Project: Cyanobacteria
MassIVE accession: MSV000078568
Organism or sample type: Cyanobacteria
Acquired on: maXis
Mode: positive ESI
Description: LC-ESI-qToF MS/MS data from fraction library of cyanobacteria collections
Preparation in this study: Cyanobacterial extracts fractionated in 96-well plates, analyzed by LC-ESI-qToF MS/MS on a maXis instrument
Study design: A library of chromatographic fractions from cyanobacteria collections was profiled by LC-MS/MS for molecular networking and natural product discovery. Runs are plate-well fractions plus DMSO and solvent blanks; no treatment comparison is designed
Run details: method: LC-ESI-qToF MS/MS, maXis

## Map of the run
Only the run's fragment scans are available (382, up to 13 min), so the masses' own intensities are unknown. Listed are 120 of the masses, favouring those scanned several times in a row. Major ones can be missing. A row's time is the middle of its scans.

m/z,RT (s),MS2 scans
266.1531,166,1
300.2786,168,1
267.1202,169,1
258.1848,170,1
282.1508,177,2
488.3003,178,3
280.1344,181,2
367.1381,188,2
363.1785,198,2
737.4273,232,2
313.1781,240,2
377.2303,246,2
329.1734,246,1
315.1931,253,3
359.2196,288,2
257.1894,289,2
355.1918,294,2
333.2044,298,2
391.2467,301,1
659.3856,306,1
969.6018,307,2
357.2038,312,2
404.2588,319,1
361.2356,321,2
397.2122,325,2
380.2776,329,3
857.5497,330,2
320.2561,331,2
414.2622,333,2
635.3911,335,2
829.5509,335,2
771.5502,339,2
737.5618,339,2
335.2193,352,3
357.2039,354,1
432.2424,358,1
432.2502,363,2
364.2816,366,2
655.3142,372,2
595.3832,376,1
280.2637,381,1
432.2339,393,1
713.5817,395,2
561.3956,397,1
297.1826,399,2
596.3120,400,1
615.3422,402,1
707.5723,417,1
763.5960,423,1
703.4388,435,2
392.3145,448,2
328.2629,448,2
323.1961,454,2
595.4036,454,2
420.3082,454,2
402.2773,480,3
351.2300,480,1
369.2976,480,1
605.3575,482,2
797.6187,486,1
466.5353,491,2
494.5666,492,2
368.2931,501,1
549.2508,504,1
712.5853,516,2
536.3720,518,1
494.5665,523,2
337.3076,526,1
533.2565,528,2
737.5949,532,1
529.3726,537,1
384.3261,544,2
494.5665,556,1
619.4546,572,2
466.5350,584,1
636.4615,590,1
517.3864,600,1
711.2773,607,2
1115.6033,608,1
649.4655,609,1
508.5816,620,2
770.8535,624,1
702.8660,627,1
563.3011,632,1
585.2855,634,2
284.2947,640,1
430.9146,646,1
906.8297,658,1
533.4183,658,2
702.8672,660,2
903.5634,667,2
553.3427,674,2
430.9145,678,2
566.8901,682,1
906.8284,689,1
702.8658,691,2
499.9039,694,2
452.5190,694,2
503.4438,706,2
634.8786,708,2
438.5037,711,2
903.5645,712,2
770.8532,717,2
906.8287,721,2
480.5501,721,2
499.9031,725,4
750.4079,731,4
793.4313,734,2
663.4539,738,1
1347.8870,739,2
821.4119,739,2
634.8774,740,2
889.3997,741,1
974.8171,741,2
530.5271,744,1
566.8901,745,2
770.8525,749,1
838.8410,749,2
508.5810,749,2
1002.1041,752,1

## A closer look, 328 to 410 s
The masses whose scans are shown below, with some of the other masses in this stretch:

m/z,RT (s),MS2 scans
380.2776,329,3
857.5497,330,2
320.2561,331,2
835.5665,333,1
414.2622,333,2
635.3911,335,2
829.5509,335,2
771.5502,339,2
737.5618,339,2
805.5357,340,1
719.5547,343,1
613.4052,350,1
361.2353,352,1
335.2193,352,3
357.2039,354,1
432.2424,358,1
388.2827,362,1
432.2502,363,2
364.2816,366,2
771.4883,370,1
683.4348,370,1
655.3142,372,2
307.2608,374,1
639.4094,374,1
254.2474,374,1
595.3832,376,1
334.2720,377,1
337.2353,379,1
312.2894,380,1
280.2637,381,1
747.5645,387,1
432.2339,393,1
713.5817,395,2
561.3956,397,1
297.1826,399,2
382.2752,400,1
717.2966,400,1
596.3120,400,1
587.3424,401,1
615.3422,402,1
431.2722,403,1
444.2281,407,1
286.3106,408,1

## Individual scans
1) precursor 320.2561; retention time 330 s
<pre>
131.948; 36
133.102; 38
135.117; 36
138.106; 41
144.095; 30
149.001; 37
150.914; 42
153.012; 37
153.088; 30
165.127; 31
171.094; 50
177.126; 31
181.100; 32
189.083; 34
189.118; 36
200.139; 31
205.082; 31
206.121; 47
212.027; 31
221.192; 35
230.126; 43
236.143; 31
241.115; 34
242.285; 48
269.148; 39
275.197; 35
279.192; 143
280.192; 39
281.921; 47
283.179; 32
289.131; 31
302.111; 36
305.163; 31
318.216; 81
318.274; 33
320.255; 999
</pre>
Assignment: Ion formula probably C20H34NO2+. This scan alone may not settle the call.

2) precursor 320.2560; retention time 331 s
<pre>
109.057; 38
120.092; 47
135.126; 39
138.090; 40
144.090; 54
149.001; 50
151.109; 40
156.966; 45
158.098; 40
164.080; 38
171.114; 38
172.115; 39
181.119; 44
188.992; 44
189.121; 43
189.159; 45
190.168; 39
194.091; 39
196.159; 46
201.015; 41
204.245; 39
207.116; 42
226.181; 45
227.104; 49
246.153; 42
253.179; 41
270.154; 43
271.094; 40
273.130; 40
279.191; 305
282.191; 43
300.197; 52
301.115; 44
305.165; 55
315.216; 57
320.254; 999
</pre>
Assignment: Ion formula probably C20H34NO2+. This scan alone may not settle the call.

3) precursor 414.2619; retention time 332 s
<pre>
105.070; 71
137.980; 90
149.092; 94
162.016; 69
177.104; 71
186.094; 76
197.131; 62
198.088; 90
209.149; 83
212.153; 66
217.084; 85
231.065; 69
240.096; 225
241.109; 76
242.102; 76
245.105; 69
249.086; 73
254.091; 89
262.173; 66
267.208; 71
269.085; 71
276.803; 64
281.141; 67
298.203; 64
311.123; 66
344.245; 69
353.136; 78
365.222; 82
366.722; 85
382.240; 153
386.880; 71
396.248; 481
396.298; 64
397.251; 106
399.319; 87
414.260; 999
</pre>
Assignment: Ion formula probably C25H36NO4+. This scan alone may not settle the call.

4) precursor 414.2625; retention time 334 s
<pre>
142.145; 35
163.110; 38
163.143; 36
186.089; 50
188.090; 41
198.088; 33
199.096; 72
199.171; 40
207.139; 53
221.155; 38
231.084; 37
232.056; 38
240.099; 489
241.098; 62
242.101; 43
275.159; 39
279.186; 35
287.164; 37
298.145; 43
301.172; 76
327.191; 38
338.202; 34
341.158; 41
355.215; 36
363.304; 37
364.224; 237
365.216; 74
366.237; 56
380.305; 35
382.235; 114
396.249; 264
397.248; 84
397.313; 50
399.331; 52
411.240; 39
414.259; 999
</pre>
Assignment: Ion C25H36NO4+, likely [M+H]+ of C25H35NO4; structure open.
Peak assignments:
- m/z 414.259 C25H36NO4+ precursor
- m/z 396.249 C25H34NO3+
- m/z 382.235 C24H32NO3+
- m/z 364.224 C24H30NO2+
- m/z 298.145 C18H20NO3+
- m/z 287.164 C18H23O3+
- m/z 240.099 C15H14NO2+
- m/z 221.155 C14H21O2+
- m/z 207.139 C13H19O2+
- m/z 199.171 C12H23O2+
- m/z 199.096 C10H15O4+
- m/z 188.090 C8H14NO4+
- m/z 163.110 C11H15O+
Candidates for C25H35NO4 [M+H]+, with the chance of each:
- 0.46 Dihydroetorphine, CCCC(C)(O)C1CC23CCC1(OC)C1Oc4c(O)ccc5c4C12CCN(C)C3C5
- 0.54 not listed

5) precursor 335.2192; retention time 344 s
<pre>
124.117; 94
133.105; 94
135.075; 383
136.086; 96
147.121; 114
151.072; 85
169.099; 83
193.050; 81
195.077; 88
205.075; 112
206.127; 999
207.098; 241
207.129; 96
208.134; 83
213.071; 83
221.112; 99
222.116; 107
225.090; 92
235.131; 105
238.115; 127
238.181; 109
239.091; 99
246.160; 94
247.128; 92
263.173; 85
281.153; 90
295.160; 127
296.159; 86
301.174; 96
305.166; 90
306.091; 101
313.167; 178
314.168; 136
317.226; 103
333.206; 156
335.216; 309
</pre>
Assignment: Ion formula probably C18H32NaO4+. This scan alone may not settle the call.

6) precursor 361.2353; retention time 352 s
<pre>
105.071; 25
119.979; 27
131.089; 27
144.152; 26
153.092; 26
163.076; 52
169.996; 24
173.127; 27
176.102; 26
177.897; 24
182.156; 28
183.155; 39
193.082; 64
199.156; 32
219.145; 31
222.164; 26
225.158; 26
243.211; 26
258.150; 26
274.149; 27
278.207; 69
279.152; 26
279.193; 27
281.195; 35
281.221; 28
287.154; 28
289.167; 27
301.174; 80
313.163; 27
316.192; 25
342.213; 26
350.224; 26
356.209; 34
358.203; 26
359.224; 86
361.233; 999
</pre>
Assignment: Ion formula probably C22H33O4+. This scan alone may not settle the call.

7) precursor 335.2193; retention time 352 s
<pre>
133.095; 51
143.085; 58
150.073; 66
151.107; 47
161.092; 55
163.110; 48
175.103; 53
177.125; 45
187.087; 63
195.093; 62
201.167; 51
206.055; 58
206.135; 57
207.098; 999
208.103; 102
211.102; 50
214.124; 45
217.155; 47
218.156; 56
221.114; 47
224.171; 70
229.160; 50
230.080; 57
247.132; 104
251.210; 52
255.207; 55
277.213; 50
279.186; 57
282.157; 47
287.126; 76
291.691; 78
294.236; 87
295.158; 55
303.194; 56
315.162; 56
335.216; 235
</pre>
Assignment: Ion formula probably C18H32NaO4+. This scan alone may not settle the call.
Peak assignments:
- m/z 335.216 C18H32NaO4+ precursor
- m/z 303.194 C17H28NaO3+
- m/z 247.132 C13H20NaO3+
- m/z 229.160 C16H21O+
- m/z 221.114 C11H18NaO3+
- m/z 217.155 C13H22NaO+
- m/z 207.098 C10H16NaO3+
- m/z 177.125 C10H18NaO+
- m/z 163.110 C9H16NaO+
- m/z 161.092 C9H14NaO+
- m/z 143.085 C11H11+

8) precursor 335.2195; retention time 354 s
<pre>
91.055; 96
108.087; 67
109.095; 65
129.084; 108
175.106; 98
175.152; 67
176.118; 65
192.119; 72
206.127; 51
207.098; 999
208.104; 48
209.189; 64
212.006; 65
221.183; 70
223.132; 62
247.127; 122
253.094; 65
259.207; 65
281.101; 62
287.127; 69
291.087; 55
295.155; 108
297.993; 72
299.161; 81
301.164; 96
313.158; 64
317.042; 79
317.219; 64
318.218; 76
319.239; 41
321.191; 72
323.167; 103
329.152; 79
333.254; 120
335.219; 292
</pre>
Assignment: Ion C18H32NaO4+, likely [M+Na]+ of C18H32O4; structure open. This scan alone may not settle the call.
Peak assignments:
- m/z 335.219 C18H32NaO4+ precursor
- m/z 259.207 C18H27O+
- m/z 247.127 C13H20NaO3+
- m/z 207.098 C10H16NaO3+
- m/z 91.055 C7H7+

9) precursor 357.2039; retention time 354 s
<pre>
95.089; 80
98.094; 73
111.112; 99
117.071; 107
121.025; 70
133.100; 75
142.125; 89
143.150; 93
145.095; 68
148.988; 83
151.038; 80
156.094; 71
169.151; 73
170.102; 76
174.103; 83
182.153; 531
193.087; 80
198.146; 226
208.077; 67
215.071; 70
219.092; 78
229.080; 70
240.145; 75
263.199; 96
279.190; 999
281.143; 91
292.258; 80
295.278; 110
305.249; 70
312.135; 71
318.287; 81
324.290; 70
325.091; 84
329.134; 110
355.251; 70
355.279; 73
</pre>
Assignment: Elutes with scan 8, and the two masses fit one molecule, C18H32O4, as [M+Na]+ there and [M+2Na-H]+ here. Without that clue: Ion formula probably C20H30NaO4+. This scan alone may not settle the call. Some main peaks are unassigned, so the spectrum may be mixed.

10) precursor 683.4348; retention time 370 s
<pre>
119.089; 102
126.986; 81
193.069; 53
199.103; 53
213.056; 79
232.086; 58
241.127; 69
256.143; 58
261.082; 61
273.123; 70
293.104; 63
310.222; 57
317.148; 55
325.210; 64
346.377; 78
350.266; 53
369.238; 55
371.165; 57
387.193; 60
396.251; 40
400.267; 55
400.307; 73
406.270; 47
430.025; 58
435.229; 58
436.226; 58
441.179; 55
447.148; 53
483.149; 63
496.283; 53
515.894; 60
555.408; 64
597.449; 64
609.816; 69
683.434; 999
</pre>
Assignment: Ion formula probably C35H64NaO11+. This ion alone may not settle the call.
Peak assignments:
- m/z 683.434 C35H64NaO11+ precursor
- m/z 293.104 C15H17O6+
- m/z 261.082 C7H17O10+
- m/z 241.127 C9H21O7+
- m/z 213.056 C13H9O3+
- m/z 193.069 C7H13O6+

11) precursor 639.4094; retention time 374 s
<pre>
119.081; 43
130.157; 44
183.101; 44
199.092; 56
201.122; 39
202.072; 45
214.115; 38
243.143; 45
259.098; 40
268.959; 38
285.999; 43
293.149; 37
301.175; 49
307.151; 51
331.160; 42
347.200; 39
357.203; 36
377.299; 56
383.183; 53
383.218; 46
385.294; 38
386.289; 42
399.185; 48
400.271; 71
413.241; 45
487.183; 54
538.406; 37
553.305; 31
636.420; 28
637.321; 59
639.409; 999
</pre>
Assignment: Ion formula probably C33H60NaO10+. This ion alone may not settle the call.

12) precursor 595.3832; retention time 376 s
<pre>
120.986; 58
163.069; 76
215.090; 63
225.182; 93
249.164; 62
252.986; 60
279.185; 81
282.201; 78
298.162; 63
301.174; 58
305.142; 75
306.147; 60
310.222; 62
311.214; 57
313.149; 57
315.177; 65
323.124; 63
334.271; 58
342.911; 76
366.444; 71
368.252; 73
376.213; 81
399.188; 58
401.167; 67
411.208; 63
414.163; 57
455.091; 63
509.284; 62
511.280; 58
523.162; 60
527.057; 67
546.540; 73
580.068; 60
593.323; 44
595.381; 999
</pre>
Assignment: Ion formula probably C31H56NaO9+. This ion alone may not settle the call.

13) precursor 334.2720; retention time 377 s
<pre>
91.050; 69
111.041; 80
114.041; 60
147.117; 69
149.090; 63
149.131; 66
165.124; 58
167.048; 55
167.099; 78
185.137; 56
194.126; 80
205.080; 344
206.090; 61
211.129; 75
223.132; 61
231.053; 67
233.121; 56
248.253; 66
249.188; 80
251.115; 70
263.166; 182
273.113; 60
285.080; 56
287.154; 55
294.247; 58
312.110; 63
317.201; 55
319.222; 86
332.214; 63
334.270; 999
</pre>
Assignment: Ion formula probably C19H37NNaO2+. This ion alone may not settle the call.

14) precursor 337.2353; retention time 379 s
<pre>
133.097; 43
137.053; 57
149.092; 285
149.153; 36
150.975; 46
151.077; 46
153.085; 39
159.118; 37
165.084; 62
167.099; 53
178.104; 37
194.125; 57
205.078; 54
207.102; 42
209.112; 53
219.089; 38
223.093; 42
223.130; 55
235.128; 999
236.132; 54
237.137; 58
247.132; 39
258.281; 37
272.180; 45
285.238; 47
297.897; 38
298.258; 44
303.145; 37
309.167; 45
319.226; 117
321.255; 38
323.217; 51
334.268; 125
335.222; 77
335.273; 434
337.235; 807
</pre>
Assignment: Ion formula probably C20H33O4+. This scan alone may not settle the call. Some main peaks are unassigned, so the spectrum may be mixed.

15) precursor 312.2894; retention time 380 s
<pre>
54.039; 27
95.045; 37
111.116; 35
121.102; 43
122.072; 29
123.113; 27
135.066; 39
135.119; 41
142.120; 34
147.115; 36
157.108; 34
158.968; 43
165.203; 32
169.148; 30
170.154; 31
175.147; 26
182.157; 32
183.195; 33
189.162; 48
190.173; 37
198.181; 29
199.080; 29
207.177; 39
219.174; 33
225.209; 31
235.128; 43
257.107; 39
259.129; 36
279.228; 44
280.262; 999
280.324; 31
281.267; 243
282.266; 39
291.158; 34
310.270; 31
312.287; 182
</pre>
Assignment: Ion formula probably C19H38NO2+.
Peak assignments:
- m/z 312.287 C19H38NO2+ precursor
- m/z 280.262 C18H34NO+
- m/z 121.102 C9H13+

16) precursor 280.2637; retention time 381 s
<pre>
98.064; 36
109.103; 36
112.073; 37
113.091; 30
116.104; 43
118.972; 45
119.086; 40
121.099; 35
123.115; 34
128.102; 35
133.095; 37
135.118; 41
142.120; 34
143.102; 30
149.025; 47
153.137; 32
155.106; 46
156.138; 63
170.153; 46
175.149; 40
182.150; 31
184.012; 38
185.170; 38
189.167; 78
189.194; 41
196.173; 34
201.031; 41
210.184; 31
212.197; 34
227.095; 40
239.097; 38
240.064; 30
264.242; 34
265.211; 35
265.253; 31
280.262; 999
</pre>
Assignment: Ion formula probably C18H34NO+.

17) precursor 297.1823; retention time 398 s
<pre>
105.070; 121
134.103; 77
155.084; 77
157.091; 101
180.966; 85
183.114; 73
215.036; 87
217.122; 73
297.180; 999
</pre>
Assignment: Ion formula probably C18H26NaO2+. This ion alone may not settle the call.

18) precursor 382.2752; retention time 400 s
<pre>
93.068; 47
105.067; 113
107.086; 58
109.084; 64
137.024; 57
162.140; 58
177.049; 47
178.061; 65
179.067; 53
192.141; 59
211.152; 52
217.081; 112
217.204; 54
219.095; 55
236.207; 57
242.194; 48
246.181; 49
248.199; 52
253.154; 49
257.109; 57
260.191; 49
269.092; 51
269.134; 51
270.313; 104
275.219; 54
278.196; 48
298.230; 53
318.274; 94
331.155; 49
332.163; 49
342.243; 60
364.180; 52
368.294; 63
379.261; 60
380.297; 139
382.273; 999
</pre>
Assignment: Ion formula probably C23H37NNaO2+. This ion alone may not settle the call.

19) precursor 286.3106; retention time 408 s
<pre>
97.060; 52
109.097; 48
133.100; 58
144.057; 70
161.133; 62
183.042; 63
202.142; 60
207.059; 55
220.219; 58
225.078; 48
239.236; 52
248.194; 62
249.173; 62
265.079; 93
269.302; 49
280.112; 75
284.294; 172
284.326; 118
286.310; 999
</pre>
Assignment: Ion formula probably C18H40NO+. This scan alone may not settle the call.

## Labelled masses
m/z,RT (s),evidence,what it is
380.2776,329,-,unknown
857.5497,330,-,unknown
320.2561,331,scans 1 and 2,tentatively C20H34NO2+
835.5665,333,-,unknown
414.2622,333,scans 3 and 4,probably C25H35NO4 [M+H]+
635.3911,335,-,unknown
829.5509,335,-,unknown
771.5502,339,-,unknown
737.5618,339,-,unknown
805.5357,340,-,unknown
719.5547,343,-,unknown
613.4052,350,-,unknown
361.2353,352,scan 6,tentatively C22H33O4+
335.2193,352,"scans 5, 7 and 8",probably C18H32O4 [M+Na]+
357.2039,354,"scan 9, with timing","tentatively C20H30NaO4+ (the spectrum may be mixed), though it may just be [M+2Na-H]+ of the molecule that gives 335.2193 (C18H32O4)"
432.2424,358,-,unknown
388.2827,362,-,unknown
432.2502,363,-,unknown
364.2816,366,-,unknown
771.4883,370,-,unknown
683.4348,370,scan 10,tentatively C35H64NaO11+
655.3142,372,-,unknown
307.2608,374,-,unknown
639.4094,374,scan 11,tentatively C33H60NaO10+
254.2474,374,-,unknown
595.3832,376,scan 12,tentatively C31H56NaO9+
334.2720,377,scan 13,tentatively C19H37NNaO2+
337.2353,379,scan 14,tentatively C20H33O4+ (the spectrum may be mixed)
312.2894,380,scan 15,tentatively C19H38NO2+
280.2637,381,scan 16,tentatively C18H34NO+
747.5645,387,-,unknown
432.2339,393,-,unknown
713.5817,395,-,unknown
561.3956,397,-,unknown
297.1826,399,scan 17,tentatively C18H26NaO2+
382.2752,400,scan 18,tentatively C23H37NNaO2+
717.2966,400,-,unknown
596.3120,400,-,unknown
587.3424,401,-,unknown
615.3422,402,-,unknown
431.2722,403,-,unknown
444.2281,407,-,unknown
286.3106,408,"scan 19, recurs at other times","tentatively C18H40NO+ (perhaps background, or a peak's tail)"